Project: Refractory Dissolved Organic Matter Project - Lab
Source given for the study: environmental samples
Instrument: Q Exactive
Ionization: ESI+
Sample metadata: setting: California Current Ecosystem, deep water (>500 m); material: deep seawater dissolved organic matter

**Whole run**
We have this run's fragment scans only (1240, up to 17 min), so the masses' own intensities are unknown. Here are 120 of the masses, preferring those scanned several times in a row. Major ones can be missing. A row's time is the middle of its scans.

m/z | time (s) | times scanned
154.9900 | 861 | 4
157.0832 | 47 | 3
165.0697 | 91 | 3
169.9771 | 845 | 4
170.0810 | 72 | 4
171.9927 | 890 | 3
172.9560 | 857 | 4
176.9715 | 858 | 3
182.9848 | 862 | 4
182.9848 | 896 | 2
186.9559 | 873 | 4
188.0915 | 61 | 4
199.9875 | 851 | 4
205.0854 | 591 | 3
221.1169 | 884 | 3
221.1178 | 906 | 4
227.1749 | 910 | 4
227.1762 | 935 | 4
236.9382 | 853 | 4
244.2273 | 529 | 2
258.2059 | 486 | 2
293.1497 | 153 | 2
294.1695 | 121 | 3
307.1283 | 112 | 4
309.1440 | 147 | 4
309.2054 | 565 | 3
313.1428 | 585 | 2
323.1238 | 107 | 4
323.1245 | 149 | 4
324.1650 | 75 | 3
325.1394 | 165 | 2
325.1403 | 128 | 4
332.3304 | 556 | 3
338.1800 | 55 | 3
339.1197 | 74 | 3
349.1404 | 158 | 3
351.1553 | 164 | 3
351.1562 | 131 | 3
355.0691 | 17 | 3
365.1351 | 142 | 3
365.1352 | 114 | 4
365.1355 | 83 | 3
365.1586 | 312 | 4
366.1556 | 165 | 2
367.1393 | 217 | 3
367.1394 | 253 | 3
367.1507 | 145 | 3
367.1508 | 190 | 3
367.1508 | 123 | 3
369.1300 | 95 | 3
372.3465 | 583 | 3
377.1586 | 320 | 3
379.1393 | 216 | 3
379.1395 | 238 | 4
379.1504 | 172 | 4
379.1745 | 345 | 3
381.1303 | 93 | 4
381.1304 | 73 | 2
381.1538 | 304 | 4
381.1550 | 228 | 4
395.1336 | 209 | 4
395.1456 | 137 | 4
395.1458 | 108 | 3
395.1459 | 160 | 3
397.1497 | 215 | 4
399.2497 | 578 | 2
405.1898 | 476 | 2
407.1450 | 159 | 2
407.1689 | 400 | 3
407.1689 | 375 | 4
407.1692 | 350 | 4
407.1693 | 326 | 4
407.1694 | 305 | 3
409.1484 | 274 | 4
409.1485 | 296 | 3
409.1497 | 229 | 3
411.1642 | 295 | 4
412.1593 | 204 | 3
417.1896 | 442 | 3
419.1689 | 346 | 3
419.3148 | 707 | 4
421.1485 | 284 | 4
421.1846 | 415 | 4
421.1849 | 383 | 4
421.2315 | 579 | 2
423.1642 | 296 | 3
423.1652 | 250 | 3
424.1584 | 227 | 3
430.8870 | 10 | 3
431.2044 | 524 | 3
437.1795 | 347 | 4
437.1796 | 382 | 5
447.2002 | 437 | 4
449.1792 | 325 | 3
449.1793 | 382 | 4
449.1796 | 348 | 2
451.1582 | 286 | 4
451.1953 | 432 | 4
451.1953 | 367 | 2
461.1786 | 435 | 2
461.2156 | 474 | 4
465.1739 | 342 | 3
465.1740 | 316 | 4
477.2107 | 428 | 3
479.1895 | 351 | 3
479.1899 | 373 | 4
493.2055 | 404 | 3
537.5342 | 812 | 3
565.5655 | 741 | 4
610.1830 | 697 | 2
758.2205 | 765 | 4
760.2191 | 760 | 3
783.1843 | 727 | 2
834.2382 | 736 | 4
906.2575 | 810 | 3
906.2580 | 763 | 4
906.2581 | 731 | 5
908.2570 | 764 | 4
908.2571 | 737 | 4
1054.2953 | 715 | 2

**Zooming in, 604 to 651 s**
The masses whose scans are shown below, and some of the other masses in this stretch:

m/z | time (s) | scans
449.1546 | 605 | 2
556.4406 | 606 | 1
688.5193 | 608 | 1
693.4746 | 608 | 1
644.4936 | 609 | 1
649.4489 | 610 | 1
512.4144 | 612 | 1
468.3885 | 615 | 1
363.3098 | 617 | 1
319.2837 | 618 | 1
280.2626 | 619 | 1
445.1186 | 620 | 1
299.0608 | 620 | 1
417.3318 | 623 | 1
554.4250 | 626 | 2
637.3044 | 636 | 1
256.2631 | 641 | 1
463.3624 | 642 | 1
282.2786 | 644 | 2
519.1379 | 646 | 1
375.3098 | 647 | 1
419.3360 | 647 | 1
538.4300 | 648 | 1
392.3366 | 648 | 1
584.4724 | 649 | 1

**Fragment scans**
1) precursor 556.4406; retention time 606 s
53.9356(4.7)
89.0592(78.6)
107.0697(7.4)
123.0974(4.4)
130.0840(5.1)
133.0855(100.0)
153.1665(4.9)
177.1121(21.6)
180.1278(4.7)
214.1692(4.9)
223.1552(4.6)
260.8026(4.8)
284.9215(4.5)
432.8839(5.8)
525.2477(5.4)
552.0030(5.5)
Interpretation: [M+NH4]+ of C28H58O9; probably Octaethylene glycol monododecyl ether, CCCCCCCCCCCCOCCOCCOCCOCCOCCOCCOCCOCCO or a near isomer. Likely class: Organooxygen compounds.
Assigned peaks: 89.0592 = C4H9O2+; 107.0697 = C4H11O3+; 133.0855 = C6H13O3+; 177.1121 = C8H17O4+

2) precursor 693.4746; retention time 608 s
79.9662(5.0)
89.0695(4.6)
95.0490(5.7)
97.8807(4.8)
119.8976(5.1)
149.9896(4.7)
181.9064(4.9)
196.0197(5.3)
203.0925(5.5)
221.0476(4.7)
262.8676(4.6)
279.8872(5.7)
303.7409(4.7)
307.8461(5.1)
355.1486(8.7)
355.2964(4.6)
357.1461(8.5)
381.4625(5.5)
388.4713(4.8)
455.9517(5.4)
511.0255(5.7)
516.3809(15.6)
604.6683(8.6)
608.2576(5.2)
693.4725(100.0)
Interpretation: Best ion formula, uncertain: C34H70NaO12+. This ion alone may not settle the call.

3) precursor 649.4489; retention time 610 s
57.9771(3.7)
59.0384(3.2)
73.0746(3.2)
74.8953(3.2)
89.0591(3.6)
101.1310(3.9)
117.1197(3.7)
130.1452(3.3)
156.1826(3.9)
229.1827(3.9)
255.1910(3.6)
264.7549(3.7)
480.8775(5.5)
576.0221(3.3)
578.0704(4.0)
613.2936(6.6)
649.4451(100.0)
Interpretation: The ion is C32H66NaO11+. This ion alone may not settle the call.

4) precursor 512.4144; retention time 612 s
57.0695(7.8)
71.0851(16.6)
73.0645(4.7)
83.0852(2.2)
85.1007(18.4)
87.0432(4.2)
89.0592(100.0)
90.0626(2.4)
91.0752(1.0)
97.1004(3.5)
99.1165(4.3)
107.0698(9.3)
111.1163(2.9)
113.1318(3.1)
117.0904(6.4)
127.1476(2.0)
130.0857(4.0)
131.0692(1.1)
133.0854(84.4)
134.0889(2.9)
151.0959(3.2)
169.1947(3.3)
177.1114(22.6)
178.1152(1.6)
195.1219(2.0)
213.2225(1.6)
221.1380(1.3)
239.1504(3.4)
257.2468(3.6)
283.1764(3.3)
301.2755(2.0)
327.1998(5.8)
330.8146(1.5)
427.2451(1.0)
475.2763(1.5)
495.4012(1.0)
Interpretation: Level 3: related to the [M+NH4]+ ion of Polidocanol, CCCCCCCCCCCCOCCOCCOCCOCCOCCOCCOCCOCCOCCO, with -C4H8O2 (-88.0524 Da). That gives C26H54O8 ([M+NH4]+). Treat the relationship as a lead only.
Assigned peaks: 57.0695 = C4H9+; 71.0851 = C5H11+; 73.0645 = C4H9O+; 83.0852 = C6H11+; 85.1007 = C6H13+; 87.0432 = C4H7O2+; 89.0592 = C4H9O2+; 91.0752 = C4H11O2+; 97.1004 = C7H13+; 99.1165 = C7H15+; 107.0698 = C4H11O3+; 111.1163 = C8H15+; 113.1318 = C8H17+; 117.0904 = C6H13O2+; 127.1476 = C9H19+; 131.0692 = C6H11O3+; 133.0854 = C6H13O3+; 151.0959 = C6H15O4+; 169.1947 = C12H25+; 177.1114 = C8H17O4+; 195.1219 = C8H19O5+; 221.1380 = C10H21O5+; 257.2468 = C16H33O2+; 327.1998 = C14H31O8+

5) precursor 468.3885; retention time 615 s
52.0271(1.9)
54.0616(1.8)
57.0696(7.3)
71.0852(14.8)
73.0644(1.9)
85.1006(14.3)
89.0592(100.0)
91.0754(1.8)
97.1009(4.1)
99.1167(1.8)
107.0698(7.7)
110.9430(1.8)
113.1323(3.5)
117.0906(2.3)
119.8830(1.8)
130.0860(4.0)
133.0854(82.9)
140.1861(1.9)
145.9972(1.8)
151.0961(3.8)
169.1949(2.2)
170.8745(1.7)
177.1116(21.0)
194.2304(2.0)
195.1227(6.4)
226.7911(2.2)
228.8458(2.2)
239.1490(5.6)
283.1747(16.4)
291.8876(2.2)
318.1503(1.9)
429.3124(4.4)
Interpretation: C24H54NO7+; most likely C24H50O7 as [M+NH4]+. No structure assigned. Likely class: Organooxygen compounds.
Chance of each structure for C24H50O7 [M+NH4]+: Hexaethylene glycol monododecyl ether, CCCCCCCCCCCCOCCOCCOCCOCCOCCOCCO, p=0.31; CCCCCCCCCCC(C)OCCOCCOCCOCCOCCOCCO (in silico), p=0.05; none of these, p=0.64
Assigned peaks: 57.0696 = C4H9+; 71.0852 = C5H11+; 85.1006 = C6H13+; 97.1009 = C7H13+; 107.0698 = C4H11O3+; 195.1227 = C8H19O5+; 283.1747 = C12H27O7+

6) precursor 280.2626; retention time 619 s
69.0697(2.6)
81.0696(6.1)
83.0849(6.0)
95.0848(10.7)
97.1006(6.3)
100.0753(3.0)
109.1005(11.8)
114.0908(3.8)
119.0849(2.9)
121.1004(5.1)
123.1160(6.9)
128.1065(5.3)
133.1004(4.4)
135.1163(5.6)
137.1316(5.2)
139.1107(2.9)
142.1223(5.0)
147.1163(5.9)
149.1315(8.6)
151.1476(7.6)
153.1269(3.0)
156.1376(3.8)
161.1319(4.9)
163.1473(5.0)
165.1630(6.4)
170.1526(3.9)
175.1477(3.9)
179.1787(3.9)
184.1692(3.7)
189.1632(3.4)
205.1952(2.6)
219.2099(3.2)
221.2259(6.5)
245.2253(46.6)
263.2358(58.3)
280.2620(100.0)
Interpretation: The ion is C18H34NO+.
Assigned peaks: 69.0697 = C5H9+; 81.0696 = C6H9+; 83.0849 = C6H11+; 95.0848 = C7H11+; 97.1006 = C7H13+; 100.0753 = C5H10NO+; 109.1005 = C8H13+; 114.0908 = C6H12NO+; 119.0849 = C9H11+; 121.1004 = C9H13+; 123.1160 = C9H15+; 128.1065 = C7H14NO+; 133.1004 = C10H13+; 135.1163 = C10H15+; 137.1316 = C10H17+; 139.1107 = C9H15O+; 142.1223 = C8H16NO+; 147.1163 = C11H15+; 149.1315 = C11H17+; 151.1476 = C11H19+; 153.1269 = C10H17O+; 156.1376 = C9H18NO+; 163.1473 = C12H19+; 165.1630 = C12H21+; 170.1526 = C10H20NO+; 179.1787 = C13H23+; 184.1692 = C11H22NO+ (C7H12 lost); 205.1952 = C15H25+ (C3H9NO lost); 219.2099 = C16H27+ (C2H7NO lost); 221.2259 = C16H29+ (C2H5NO lost); 245.2253 = C18H29+ (H2O + NH3 lost); 263.2358 = C18H31O+ (NH3 lost); 280.2620 = C18H34NO+ (precursor)

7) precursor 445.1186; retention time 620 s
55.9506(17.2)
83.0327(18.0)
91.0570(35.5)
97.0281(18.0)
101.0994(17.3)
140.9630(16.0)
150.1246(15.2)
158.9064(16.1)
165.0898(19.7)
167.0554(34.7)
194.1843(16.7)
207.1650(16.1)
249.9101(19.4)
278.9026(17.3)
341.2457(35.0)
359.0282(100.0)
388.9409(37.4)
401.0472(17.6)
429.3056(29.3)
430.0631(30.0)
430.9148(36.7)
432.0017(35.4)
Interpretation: Best ion formula, uncertain: C20H26KN2O5S+. A better scan would help confirm this.

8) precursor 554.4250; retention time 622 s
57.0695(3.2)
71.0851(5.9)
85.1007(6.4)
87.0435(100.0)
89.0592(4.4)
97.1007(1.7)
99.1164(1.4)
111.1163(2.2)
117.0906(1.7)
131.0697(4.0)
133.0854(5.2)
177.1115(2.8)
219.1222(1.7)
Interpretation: [M+NH4]+ of C28H56O9; a weak lead is CCCCCCCCCCCCOCCOCCOCCOCCOCCOCCOCCOC(C)=O or something close to it. Likely class: Carboxylic acids and derivatives.
Assigned peaks: 71.0851 = C5H11+; 85.1007 = C6H13+; 87.0435 = C4H7O2+; 89.0592 = C4H9O2+; 131.0697 = C6H11O3+; 133.0854 = C6H13O3+

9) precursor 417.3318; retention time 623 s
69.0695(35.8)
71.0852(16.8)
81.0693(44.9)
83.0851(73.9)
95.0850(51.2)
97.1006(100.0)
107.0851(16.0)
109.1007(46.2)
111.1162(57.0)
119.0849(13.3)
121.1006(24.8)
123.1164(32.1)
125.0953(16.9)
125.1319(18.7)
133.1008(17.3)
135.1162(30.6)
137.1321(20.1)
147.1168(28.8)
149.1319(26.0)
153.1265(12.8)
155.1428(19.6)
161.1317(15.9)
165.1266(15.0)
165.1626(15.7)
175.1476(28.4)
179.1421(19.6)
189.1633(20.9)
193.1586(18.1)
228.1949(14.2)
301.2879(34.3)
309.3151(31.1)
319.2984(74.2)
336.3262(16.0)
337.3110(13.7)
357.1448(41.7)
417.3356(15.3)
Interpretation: By mass alone: 165.1266 C11H17O+, 161.1317 C12H17+, 155.1428 C10H19O+, 153.1265 C10H17O+, 149.1319 C11H17+, 137.1321 C10H17+, 135.1162 C10H15+, 133.1008 C10H13+, 125.1319 C9H17+, 125.0953 C8H13O+, 123.1164 C9H15+, 121.1006 C9H13+, 119.0849 C9H11+, 111.1162 C8H15+, 109.1007 C8H13+, 107.0851 C8H11+, 97.1006 C7H13+, 95.0850 C7H11+, 83.0851 C6H11+, 81.0693 C6H9+, 71.0852 C5H11+, 69.0695 C5H9+. Candidate ion formulas, none certain: C22H45N2O5+ 0.12. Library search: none.

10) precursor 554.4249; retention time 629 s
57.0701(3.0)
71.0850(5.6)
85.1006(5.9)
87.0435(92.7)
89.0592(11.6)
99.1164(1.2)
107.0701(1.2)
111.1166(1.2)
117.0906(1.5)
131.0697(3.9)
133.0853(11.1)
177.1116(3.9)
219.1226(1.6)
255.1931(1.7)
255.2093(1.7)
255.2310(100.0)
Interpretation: C28H60NO9+; most likely C28H56O9 as [M+NH4]+. No structure assigned. Likely class: Carboxylic acids and derivatives.
Chance of each structure for C28H56O9 [M+NH4]+: CCCCCCCCCCCCOCCOCCOCCOCCOCCOCCOCCOC(C)=O, p=0.51; none of these, p=0.49
Assigned peaks: 71.0850 = C5H11+; 85.1006 = C6H13+; 87.0435 = C4H7O2+; 89.0592 = C4H9O2+; 133.0853 = C6H13O3+; 255.2310 = C16H31O2+

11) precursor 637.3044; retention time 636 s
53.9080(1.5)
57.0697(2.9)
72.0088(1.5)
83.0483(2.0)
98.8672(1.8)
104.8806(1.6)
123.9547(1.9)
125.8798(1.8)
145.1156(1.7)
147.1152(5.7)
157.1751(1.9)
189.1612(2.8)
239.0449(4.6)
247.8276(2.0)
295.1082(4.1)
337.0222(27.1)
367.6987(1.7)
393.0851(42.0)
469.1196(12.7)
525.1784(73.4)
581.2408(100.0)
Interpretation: [M+H]+ of C33H50O8P2; best candidate, uncertain: CC(C)(C)c1ccc(OP2(=O)OCC3(CO2)COP(=O)(Oc2ccc(C(C)(C)C)cc2C(C)(C)C)OC3)c(C(C)(C)C)c1. A better scan would help confirm this.
Chance of each structure for C33H50O8P2 [M+H]+: CC(C)(C)c1ccc(OP2(=O)OCC3(CO2)COP(=O)(Oc2ccc(C(C)(C)C)cc2C(C)(C)C)OC3)c(C(C)(C)C)c1, p=0.60; none of these, p=0.40
Assigned peaks: 239.0449 = C11H12O4P+; 295.1082 = C15H20O4P+; 337.0222 = C11H15O8P2+; 393.0851 = C15H23O8P2+; 525.1784 = C25H35O8P2+; 581.2408 = C29H43O8P2+ (C4H8 lost)

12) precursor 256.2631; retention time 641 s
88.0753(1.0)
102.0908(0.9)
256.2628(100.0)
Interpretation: C16H34NO+; most likely C16H33NO as [M+H]+. No structure assigned.
Assigned peaks: 88.0753 = C4H10NO+; 102.0908 = C5H12NO+; 256.2628 = C16H34NO+ (precursor)

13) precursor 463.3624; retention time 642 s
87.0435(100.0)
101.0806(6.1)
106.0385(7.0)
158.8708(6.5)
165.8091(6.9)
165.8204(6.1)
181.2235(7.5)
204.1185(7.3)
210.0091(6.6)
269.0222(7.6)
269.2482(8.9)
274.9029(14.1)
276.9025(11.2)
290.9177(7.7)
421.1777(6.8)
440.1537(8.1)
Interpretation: Best ion formula, uncertain: C25H51O7+. A better scan would help confirm this.
Assigned peaks: 87.0435 = C4H7O2+

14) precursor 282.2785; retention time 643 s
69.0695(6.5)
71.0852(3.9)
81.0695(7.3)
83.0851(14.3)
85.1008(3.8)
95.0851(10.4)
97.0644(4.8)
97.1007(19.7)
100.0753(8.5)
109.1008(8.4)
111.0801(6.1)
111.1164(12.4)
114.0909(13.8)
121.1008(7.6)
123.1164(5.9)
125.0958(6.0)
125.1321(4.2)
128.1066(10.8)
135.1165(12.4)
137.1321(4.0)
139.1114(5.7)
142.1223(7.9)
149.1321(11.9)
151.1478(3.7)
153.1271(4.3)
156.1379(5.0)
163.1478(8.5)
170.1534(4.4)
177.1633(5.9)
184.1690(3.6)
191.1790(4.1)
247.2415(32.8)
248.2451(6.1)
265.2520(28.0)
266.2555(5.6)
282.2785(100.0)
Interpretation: A weak lead: FA 18:1 amide, C18H35NO, [M+H]+.
Assigned peaks: 69.0695 = C5H9+; 71.0852 = C5H11+; 81.0695 = C6H9+; 83.0851 = C6H11+; 85.1008 = C6H13+; 95.0851 = C7H11+; 97.0644 = C6H9O+; 97.1007 = C7H13+; 100.0753 = C5H10NO+; 109.1008 = C8H13+; 111.0801 = C7H11O+; 111.1164 = C8H15+; 114.0909 = C6H12NO+; 121.1008 = C9H13+; 123.1164 = C9H15+; 125.0958 = C8H13O+; 125.1321 = C9H17+; 128.1066 = C7H14NO+; 135.1165 = C10H15+; 137.1321 = C10H17+; 139.1114 = C9H15O+; 142.1223 = C8H16NO+; 149.1321 = C11H17+; 151.1478 = C11H19+; 153.1271 = C10H17O+; 156.1379 = C9H18NO+; 170.1534 = C10H20NO+; 184.1690 = C11H22NO+ (C7H14 lost); 247.2415 = C18H31+ (H2O + NH3 lost); 265.2520 = C18H33O+ (NH3 lost); 282.2785 = C18H36NO+ (precursor)

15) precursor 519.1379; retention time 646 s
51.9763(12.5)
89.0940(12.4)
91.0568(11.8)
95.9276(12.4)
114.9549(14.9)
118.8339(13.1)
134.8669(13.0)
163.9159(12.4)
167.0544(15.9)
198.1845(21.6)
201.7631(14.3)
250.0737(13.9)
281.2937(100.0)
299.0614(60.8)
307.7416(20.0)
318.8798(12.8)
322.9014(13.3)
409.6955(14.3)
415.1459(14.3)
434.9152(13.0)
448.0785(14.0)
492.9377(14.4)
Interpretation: Reads as siloxane background ion. A better scan would help confirm this.

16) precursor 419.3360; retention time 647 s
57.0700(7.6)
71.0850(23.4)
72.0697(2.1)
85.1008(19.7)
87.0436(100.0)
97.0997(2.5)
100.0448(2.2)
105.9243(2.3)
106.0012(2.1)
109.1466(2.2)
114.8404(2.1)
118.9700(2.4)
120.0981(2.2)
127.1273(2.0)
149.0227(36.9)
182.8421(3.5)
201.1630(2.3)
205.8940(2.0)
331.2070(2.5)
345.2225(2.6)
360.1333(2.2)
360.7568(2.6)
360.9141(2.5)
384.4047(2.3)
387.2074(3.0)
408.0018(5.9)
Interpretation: C23H47O6+; most likely C23H46O6 as [M+H]+. No structure assigned.
Chance of each structure for C23H46O6 [M+H]+: 2-[2-[2-(2-tridecoxyethoxy)ethoxy]ethoxy]ethyl acetate, CCCCCCCCCCCCCOCCOCCOCCOCCOC(C)=O, p=0.26; CCCCOCCOCCOCCOCCCC(=O)OCCC(C)CC(C)(C)C, p=0.03; none of these, p=0.71
Assigned peaks: 57.0700 = C4H9+; 71.0850 = C5H11+; 85.1008 = C6H13+; 87.0436 = C4H7O2+

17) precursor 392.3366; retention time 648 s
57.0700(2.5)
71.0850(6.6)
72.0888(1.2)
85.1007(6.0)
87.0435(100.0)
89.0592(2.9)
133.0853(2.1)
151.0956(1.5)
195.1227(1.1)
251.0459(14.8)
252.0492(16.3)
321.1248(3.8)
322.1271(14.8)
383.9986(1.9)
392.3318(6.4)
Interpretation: [M+NH4]+ of C21H42O5; a weak lead is 2-[2-(2-tridecoxyethoxy)ethoxy]ethyl acetate, CCCCCCCCCCCCCOCCOCCOCCOC(C)=O or something close to it. A better scan would help confirm this.
Assigned peaks: 71.0850 = C5H11+; 85.1007 = C6H13+; 87.0435 = C4H7O2+; 392.3318 = C21H46NO5+ (precursor)

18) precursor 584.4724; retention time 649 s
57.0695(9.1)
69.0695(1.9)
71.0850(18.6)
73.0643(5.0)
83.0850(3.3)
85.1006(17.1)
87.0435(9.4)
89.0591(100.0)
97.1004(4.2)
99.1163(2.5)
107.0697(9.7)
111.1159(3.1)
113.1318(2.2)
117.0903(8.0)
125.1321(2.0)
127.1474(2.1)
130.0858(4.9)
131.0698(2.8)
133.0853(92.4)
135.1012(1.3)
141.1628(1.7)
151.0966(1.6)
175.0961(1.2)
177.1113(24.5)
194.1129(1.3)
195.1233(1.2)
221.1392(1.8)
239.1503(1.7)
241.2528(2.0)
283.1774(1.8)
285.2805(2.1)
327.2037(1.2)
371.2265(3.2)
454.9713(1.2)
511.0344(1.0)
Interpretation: [M+NH4]+ of C30H62O9; a weak lead is CCCCCCCCCCCCCCOCCOCCOCCOCCOCCOCCOCCOCCO or something close to it. Likely class: Organooxygen compounds.
Assigned peaks: 57.0695 = C4H9+; 71.0850 = C5H11+; 73.0643 = C4H9O+; 85.1006 = C6H13+; 87.0435 = C4H7O2+; 89.0591 = C4H9O2+; 97.1004 = C7H13+; 107.0697 = C4H11O3+; 117.0903 = C6H13O2+; 133.0853 = C6H13O3+; 177.1113 = C8H17O4+

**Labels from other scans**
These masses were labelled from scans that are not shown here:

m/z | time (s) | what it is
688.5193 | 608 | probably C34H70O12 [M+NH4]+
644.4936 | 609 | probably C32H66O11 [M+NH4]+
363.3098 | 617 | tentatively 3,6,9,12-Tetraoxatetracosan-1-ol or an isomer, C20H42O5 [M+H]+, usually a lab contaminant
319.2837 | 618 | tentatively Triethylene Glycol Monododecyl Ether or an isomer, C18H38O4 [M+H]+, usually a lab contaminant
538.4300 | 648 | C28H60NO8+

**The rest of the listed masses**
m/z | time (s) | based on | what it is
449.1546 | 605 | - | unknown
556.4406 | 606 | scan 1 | likely Octaethylene glycol monododecyl ether or an isomer, C28H58O9 [M+NH4]+, usually a lab contaminant
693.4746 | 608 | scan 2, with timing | probably [M+Na]+ of the molecule that gives 688.5193 (C34H70O12)
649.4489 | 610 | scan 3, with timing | probably [M+Na]+ of the molecule that gives 644.4936 (C32H66O11)
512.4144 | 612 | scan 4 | probably C26H54O8 [M+NH4]+
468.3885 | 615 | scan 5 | probably C24H50O7 [M+NH4]+
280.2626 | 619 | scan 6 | C18H34NO+
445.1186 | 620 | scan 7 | tentatively C20H26KN2O5S+
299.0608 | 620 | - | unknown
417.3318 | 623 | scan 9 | unknown
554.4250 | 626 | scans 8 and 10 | tentatively CCCCCCCCCCCCOCCOCCOCCOCCOCCOCCOCCOC(C)=O or an isomer, C28H56O9 [M+NH4]+, usually a lab contaminant
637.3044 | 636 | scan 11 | tentatively CC(C)(C)c1ccc(OP2(=O)OCC3(CO2)COP(=O)(Oc2ccc(C(C)(C)C)cc2C(C)(C)C)OC3)c(C(C)(C)C)c1, C33H50O8P2 [M+H]+, usually a lab contaminant
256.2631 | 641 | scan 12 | probably C16H33NO [M+H]+
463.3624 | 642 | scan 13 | tentatively C25H51O7+
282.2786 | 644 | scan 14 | tentatively FA 18:1 amide, C18H35NO [M+H]+, usually a lab contaminant
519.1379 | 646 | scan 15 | probably a siloxane background ion
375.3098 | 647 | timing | probably [M+H]+ of the molecule that gives 392.3366 (tentatively 2-[2-(2-tridecoxyethoxy)ethoxy]ethyl acetate or an isomer), usually a lab contaminant
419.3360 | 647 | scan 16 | probably C23H46O6 [M+H]+
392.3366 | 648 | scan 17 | tentatively 2-[2-(2-tridecoxyethoxy)ethoxy]ethyl acetate or an isomer, C21H42O5 [M+NH4]+, usually a lab contaminant
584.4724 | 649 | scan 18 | tentatively CCCCCCCCCCCCCCOCCOCCOCCOCCOCCOCCOCCOCCO or an isomer, C30H62O9 [M+NH4]+, usually a lab contaminant

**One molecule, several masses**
- At 608 s, 2 masses probably come from one molecule, C34H70O12: 688.5193 [M+NH4]+ and 693.4746 [M+Na]+.
- At 609 s, 2 masses probably come from one molecule, C32H66O11: 644.4936 [M+NH4]+ and 649.4489 [M+Na]+.
- At 648 s, 2 masses probably come from one molecule, tentatively 2-[2-(2-tridecoxyethoxy)ethoxy]ethyl acetate or an isomer (C21H42O5), usually a lab contaminant: 392.3366 [M+NH4]+ and 375.3098 [M+H]+.